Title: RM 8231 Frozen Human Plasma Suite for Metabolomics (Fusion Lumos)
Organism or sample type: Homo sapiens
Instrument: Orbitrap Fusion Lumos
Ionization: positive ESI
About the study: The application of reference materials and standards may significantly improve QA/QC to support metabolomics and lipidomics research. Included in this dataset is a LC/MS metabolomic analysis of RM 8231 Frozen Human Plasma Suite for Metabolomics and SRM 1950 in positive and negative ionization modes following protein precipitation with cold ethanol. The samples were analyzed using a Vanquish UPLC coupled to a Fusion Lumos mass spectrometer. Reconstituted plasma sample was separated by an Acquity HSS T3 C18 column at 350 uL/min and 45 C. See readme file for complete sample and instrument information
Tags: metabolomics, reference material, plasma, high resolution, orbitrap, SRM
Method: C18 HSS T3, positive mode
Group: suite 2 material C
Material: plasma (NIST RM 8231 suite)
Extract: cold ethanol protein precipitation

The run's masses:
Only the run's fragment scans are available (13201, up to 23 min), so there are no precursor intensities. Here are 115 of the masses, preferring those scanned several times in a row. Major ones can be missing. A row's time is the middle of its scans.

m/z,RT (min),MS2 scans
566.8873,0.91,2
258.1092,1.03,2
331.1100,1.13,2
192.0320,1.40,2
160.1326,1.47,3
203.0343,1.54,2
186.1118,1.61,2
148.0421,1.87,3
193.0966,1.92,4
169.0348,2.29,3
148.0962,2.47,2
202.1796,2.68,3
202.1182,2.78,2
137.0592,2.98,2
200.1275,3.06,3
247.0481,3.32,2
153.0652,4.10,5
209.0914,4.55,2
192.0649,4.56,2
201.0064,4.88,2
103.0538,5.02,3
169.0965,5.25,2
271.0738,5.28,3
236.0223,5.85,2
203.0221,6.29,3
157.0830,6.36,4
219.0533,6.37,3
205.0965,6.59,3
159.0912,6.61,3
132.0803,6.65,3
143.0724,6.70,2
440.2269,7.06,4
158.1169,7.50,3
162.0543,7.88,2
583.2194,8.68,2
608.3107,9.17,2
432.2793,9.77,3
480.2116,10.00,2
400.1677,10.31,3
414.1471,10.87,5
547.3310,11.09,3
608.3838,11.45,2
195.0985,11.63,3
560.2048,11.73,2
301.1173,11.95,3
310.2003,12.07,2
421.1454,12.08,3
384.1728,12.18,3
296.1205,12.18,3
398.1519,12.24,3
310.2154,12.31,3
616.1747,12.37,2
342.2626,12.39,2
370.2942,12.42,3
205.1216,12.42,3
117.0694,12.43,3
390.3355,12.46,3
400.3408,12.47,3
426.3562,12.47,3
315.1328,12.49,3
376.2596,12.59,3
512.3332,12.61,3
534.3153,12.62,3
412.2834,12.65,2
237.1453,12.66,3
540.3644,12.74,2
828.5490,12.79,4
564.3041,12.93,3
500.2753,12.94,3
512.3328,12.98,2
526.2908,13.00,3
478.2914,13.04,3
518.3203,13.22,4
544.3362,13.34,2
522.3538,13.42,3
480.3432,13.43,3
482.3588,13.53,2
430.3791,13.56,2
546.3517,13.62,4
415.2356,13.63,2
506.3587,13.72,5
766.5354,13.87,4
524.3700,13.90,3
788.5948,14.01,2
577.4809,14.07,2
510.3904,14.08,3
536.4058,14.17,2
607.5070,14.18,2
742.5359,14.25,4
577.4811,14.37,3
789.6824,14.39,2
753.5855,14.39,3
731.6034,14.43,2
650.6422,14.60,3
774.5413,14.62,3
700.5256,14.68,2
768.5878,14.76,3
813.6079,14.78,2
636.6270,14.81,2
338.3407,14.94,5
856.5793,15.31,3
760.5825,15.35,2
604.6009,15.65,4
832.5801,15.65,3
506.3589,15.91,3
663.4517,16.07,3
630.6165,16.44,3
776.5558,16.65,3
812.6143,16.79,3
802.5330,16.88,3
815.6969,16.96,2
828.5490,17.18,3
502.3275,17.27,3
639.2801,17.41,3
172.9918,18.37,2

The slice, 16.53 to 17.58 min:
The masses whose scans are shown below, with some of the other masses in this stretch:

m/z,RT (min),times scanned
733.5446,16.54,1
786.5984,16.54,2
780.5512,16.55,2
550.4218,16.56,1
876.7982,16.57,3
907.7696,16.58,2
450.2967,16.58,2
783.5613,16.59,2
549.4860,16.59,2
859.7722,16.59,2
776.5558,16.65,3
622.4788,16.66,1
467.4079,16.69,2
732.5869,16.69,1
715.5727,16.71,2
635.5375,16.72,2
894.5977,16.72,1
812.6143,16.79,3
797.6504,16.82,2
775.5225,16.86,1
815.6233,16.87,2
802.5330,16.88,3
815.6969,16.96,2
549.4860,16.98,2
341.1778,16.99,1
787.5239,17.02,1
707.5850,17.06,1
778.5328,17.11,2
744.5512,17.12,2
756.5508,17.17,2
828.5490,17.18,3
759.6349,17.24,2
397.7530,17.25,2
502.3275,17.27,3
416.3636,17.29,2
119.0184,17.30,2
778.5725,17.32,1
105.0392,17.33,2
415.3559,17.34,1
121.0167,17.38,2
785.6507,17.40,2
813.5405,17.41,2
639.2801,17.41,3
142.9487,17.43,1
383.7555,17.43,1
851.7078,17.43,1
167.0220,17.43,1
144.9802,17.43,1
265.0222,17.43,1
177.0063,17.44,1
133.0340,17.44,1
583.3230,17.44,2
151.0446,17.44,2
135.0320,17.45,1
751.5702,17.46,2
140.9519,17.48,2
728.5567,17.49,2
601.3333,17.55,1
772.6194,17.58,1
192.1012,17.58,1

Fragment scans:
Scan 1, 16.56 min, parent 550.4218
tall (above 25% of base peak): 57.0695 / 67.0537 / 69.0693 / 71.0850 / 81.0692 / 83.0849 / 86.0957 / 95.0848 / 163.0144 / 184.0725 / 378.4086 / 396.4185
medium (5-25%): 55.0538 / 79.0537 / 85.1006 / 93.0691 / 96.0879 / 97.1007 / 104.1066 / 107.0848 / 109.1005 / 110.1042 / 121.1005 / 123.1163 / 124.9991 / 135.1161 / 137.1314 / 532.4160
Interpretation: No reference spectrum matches. No formula scored well. Fragments with one fitting formula: 137.1314 C10H17+, 135.1161 C10H15+, 123.1163 C9H15+, 121.1005 C9H13+, 109.1005 C8H13+, 107.0848 C8H11+, 104.1066 C5H14NO+, 97.1007 C7H13+, 95.0848 C7H11+, 93.0691 C7H9+, 86.0957 C5H12N+, 85.1006 C6H13+, 83.0849 C6H11+, 81.0692 C6H9+, 79.0537 C6H7+, 71.0850 C5H11+, 69.0693 C5H9+, 67.0537 C5H7+, 57.0695 C4H9+, 55.0538 C4H7+.

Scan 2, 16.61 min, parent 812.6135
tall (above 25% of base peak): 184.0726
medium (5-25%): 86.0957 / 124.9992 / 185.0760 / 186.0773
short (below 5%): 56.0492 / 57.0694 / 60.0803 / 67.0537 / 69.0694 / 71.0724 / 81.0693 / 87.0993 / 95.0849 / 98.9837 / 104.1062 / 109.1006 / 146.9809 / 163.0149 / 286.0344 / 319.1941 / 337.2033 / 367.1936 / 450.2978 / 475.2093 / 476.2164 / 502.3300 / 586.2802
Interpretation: [M+H]+ of PC 38:3, C46H86NO8P. Estimated probability 0.94.
Fragment ions:
- 86.0957: C5H12N+
- 124.9992: C2H6O4P+
- 184.0726: C5H15NO4P+

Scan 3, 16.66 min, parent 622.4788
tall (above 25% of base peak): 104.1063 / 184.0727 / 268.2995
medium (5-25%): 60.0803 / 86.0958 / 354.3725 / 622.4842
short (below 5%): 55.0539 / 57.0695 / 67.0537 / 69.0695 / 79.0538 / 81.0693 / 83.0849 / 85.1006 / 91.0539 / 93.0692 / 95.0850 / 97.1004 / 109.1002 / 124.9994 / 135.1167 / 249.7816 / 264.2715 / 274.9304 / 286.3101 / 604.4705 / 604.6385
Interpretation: The ion is C33H69NO7P+. Estimated probability 0.93.
Fragment ions:
- 60.0803: C3H10N+
- 67.0537: C5H7+
- 81.0693: C6H9+
- 83.0849: C6H11+
- 86.0958: C5H12N+
- 104.1063: C5H14NO+
- 124.9994: C2H6O4P+
- 184.0727: C5H15NO4P+

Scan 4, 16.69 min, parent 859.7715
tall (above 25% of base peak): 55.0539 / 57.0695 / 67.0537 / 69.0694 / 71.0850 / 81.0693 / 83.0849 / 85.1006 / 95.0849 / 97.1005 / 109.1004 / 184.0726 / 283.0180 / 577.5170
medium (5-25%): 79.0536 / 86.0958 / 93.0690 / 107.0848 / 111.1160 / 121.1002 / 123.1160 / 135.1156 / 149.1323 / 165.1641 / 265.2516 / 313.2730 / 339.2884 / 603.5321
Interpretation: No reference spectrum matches. No formula scored well. Fragments with one fitting formula: 135.1156 C10H15+, 123.1160 C9H15+, 121.1002 C9H13+, 111.1160 C8H15+, 109.1004 C8H13+, 107.0848 C8H11+, 97.1005 C7H13+, 95.0849 C7H11+, 93.0690 C7H9+, 86.0958 C5H12N+, 85.1006 C6H13+, 83.0849 C6H11+, 81.0693 C6H9+, 79.0536 C6H7+, 71.0850 C5H11+, 69.0694 C5H9+, 67.0537 C5H7+, 57.0695 C4H9+, 55.0539 C4H7+.

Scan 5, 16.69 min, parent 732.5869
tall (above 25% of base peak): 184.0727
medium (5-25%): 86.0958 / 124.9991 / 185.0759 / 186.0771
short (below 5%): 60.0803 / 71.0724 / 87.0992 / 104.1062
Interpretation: [M+H]+ of PC O-33:1, C41H82NO7P (rule-based lipid annotation). Sum composition; the individual chains are not resolved.
Fragment ions:
- 86.0958: C5H12N+
- 124.9991: C2H6O4P+
- 184.0727: C5H15NO4P+

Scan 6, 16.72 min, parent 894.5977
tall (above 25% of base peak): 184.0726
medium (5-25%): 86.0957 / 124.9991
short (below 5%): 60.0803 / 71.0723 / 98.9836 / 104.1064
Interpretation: The ion is best explained as C53H85NO8P+.
Fragment ions:
- 60.0803: C3H10N+
- 86.0957: C5H12N+
- 124.9991: C2H6O4P+
- 184.0726: C5H15NO4P+

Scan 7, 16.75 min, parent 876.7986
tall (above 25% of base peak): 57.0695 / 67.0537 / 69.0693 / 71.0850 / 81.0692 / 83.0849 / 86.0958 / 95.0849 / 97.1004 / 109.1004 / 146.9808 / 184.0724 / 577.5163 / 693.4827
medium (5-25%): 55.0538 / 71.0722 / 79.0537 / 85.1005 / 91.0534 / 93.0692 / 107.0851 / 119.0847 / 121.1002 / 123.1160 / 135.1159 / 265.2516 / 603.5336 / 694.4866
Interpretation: Precursor ion composition C55H106NO6+; no structure assigned.
Fragment ions:
- 55.0538: C4H7+
- 57.0695: C4H9+
- 67.0537: C5H7+
- 69.0693: C5H9+
- 71.0850: C5H11+
- 79.0537: C6H7+
- 81.0692: C6H9+
- 83.0849: C6H11+
- 85.1005: C6H13+
- 86.0958: C5H12N+
- 91.0534: C7H7+
- 93.0692: C7H9+
- 95.0849: C7H11+
- 97.1004: C7H13+
- 107.0851: C8H11+
- 109.1004: C8H13+
- 119.0847: C9H11+
- 121.1002: C9H13+
- 123.1160: C9H15+
- 135.1159: C10H15+
- 265.2516: C18H33O+
- 577.5163: C37H69O4+

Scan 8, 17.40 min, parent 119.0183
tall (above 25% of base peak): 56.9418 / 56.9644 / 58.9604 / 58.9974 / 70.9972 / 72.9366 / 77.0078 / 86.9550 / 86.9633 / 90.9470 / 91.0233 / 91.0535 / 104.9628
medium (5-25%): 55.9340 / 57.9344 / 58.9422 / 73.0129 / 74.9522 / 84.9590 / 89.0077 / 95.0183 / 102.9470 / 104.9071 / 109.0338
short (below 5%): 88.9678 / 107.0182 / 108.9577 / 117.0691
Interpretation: Likely inorganic or metal-containing ion. A better scan would help confirm this. Estimated probability 0.78.

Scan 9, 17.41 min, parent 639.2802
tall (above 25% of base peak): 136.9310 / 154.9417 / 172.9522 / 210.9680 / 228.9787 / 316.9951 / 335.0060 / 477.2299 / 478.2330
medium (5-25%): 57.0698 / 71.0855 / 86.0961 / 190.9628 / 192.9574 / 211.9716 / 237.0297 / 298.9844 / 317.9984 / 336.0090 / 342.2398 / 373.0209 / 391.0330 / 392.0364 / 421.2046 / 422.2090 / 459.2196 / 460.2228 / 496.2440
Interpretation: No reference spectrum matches. No formula scored well. Fragments with one fitting formula: 86.0961 C5H12N+, 71.0855 C5H11+, 57.0698 C4H9+.

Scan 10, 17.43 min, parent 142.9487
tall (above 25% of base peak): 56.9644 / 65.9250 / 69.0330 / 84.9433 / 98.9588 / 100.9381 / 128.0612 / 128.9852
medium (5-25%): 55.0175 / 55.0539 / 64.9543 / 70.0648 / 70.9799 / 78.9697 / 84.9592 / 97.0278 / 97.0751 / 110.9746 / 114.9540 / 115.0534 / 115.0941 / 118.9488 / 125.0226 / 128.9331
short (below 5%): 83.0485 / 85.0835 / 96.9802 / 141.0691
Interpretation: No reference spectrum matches. No formula scored well. Neutral losses: C2H2O to 100.9381, CO2 to 98.9588.

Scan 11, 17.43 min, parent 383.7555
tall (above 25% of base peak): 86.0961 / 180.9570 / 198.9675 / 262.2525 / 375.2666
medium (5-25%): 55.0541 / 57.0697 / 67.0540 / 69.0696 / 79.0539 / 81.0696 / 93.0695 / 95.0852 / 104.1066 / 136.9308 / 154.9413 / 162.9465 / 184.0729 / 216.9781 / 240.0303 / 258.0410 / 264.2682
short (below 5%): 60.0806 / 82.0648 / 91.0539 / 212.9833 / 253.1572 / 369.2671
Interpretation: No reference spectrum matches. No formula scored well. Fragments with one fitting formula: 104.1066 C5H14NO+, 95.0852 C7H11+, 93.0695 C7H9+, 86.0961 C5H12N+, 81.0696 C6H9+, 79.0539 C6H7+, 69.0696 C5H9+, 67.0540 C5H7+, 57.0697 C4H9+, 55.0541 C4H7+. Often a marker: 104.1066 (choline); isomers are possible.

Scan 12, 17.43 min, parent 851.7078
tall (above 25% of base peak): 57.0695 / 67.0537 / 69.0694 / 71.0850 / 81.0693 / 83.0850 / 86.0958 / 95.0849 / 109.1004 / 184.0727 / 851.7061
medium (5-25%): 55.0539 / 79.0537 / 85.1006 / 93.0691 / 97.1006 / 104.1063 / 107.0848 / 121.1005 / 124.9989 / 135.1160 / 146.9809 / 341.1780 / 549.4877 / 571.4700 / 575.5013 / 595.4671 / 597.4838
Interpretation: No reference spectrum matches. No formula scored well. Fragments with one fitting formula: 135.1160 C10H15+, 121.1005 C9H13+, 109.1004 C8H13+, 107.0848 C8H11+, 104.1063 C5H14NO+, 97.1006 C7H13+, 95.0849 C7H11+, 93.0691 C7H9+, 86.0958 C5H12N+, 85.1006 C6H13+, 83.0850 C6H11+, 81.0693 C6H9+, 79.0537 C6H7+, 71.0850 C5H11+, 69.0694 C5H9+, 67.0537 C5H7+, 57.0695 C4H9+, 55.0539 C4H7+. Often a marker: 104.1063 (choline); isomers are possible.

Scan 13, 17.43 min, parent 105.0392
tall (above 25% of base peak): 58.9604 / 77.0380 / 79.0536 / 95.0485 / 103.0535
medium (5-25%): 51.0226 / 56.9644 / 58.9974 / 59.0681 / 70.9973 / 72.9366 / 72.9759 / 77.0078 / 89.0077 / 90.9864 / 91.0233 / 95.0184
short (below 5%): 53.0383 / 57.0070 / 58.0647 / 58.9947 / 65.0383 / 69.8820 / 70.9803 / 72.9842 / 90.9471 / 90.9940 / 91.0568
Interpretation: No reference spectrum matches. No formula scored well. Neutral losses: C2H4 to 77.0078, C2H6O to 58.9974.

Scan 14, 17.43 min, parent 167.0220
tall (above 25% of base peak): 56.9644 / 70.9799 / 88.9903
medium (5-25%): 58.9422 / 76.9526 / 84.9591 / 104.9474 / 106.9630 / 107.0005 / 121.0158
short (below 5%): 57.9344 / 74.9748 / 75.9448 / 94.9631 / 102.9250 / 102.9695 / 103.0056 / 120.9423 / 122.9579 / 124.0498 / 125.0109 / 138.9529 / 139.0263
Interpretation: Likely inorganic or metal-containing ion. Estimated probability 0.80.

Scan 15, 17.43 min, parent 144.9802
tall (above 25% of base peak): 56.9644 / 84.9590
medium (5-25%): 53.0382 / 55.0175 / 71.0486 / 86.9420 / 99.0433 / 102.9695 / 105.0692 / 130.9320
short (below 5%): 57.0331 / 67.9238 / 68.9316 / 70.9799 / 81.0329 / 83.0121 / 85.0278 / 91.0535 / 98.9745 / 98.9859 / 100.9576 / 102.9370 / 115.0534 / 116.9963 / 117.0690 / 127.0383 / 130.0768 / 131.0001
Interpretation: Likely inorganic or metal-containing ion. A better scan would help confirm this. Estimated probability 0.78.

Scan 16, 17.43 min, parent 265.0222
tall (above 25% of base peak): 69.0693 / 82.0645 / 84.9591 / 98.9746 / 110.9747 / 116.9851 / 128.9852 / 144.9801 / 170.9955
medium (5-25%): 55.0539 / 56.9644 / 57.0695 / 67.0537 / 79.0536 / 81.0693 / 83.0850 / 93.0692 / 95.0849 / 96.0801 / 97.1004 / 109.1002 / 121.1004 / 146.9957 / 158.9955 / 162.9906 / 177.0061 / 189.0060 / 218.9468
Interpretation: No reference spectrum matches. No formula scored well. Neutral losses: C6H12O6 to 84.9591. Fragments with one fitting formula: 82.0645 C5H8N+, 57.0695 C4H9+, 55.0539 C4H7+.

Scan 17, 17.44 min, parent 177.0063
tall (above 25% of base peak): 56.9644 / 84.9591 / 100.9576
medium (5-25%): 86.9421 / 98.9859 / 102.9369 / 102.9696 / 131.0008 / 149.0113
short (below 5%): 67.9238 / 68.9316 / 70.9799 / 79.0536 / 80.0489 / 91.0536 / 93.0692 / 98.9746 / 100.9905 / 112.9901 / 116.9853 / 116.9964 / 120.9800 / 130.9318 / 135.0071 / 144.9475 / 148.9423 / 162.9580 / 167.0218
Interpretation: Likely inorganic or metal-containing ion. Estimated probability 0.80.

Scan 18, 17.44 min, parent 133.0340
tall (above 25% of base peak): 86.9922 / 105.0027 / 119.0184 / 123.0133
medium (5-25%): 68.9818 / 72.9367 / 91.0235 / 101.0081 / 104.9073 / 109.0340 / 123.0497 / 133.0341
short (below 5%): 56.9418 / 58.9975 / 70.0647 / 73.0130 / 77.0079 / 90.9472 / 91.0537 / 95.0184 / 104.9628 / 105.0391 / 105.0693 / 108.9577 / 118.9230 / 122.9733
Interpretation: Probably not a sample metabolite as such: magnesium adduct ion, MgC3H9O4+. Estimated probability 0.97.

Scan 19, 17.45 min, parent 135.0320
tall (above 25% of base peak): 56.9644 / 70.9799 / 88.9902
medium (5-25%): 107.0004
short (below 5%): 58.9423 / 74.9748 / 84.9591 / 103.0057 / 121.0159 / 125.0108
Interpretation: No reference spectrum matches. No formula scored well. Neutral losses: C2H4 to 107.0004, C2H6O to 88.9902.

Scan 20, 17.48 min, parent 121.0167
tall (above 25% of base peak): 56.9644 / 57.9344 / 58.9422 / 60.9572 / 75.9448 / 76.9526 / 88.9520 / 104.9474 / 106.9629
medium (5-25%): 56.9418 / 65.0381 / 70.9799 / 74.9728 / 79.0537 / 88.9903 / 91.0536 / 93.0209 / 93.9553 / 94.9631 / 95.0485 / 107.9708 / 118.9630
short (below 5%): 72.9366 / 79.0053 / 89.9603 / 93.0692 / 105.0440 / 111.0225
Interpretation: Likely inorganic or metal-containing ion. Estimated probability 0.80.

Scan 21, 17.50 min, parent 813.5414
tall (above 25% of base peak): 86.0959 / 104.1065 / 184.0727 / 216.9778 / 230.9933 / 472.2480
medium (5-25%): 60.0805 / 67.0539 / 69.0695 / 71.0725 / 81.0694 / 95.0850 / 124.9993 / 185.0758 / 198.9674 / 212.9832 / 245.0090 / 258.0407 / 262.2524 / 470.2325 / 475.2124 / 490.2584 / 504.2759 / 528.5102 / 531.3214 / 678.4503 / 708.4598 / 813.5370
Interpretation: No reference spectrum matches. No formula scored well. Fragments with one fitting formula: 104.1065 C5H14NO+, 95.0850 C7H11+, 86.0959 C5H12N+, 81.0694 C6H9+, 69.0695 C5H9+, 67.0539 C5H7+, 60.0805 C3H10N+. Often a marker: 104.1065 (choline); isomers are possible.

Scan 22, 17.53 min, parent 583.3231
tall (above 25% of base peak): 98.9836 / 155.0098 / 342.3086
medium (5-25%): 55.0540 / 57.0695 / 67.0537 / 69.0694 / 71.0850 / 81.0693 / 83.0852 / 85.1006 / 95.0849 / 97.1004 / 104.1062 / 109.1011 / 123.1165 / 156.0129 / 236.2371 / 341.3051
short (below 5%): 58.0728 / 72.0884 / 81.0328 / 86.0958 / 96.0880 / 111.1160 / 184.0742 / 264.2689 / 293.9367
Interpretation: Probably LPI 18:0, C27H53O12P, as [M+H-H2O]+. Estimated probability 0.86.
Fragment ions:
- 55.0540: C4H7+
- 57.0695: C4H9+
- 67.0537: C5H7+
- 69.0694: C5H9+
- 71.0850: C5H11+
- 81.0693: C6H9+
- 83.0852: C6H11+
- 85.1006: C6H13+
- 95.0849: C7H11+
- 97.1004: C7H13+
- 98.9836: H4O4P+
- 109.1011: C8H13+
- 123.1165: C9H15+
- 155.0098: C3H8O5P+

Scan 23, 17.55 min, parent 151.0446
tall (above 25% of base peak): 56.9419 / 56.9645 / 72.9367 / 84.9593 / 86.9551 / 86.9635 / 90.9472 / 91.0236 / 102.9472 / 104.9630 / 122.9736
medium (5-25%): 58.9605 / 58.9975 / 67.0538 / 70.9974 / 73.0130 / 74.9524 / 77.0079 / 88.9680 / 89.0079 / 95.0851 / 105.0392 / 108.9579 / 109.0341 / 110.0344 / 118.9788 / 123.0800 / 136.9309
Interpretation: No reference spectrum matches. No formula scored well. Neutral losses: C2H2O to 109.0341, C2H4O2 to 91.0236.

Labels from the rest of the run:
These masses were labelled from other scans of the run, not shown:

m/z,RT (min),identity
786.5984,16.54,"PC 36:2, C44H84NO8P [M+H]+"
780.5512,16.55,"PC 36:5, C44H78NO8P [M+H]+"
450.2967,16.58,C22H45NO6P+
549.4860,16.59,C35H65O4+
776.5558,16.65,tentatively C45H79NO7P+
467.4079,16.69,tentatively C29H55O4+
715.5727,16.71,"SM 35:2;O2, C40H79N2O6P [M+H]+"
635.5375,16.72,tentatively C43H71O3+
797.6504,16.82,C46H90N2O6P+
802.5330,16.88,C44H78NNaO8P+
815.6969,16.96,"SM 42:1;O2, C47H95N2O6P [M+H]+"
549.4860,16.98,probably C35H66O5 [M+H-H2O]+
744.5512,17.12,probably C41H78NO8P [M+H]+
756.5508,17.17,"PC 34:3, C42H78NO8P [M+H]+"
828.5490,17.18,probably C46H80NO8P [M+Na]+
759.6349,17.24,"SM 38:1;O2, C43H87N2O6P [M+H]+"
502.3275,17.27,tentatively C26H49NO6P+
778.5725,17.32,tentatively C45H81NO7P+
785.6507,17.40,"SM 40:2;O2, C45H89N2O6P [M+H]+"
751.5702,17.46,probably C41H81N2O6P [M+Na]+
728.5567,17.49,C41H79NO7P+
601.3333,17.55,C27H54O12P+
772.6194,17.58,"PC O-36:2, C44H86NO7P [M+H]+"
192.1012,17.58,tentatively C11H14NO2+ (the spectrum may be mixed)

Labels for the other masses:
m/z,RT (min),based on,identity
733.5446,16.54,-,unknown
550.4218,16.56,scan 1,unknown
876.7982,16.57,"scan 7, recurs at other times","C55H106NO6+ (perhaps background, or a peak's tail)"
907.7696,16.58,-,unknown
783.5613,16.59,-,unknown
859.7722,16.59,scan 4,unknown
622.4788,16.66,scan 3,C33H69NO7P+
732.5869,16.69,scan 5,"PC O-33:1, C41H82NO7P [M+H]+"
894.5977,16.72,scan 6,C53H85NO8P+
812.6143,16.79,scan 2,"PC 38:3, C46H86NO8P [M+H]+"
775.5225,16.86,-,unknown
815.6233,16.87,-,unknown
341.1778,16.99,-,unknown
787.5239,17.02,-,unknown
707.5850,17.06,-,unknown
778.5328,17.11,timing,probably [M+Na]+ of the molecule that gives 756.5508 (PC 34:3)
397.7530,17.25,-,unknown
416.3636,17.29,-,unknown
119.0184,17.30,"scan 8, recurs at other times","probably an inorganic or metal-containing ion (perhaps background, or a peak's tail)"
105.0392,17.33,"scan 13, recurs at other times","unknown (perhaps background, or a peak's tail)"
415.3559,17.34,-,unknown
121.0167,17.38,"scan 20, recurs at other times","probably an inorganic or metal-containing ion (perhaps background, or a peak's tail)"
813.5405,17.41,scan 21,unknown
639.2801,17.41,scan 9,unknown
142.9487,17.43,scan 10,unknown
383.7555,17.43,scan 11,unknown
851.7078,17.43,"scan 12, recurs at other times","unknown (perhaps background, or a peak's tail)"
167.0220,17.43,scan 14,probably an inorganic or metal-containing ion
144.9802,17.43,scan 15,probably an inorganic or metal-containing ion
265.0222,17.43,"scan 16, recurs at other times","unknown (perhaps background, or a peak's tail)"
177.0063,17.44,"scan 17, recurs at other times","probably an inorganic or metal-containing ion (perhaps background, or a peak's tail)"
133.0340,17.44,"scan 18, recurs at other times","probably a magnesium adduct ion (perhaps background, or a peak's tail)"
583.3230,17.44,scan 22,"likely LPI 18:0, C27H53O12P [M+H-H2O]+"
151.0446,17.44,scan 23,unknown
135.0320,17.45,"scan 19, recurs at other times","unknown (perhaps background, or a peak's tail)"
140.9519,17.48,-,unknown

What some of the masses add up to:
- At 17.17 min, 2 masses probably come from one molecule, PC 34:3 (C42H78NO8P): 756.5508 [M+H]+ and 778.5328 [M+Na]+.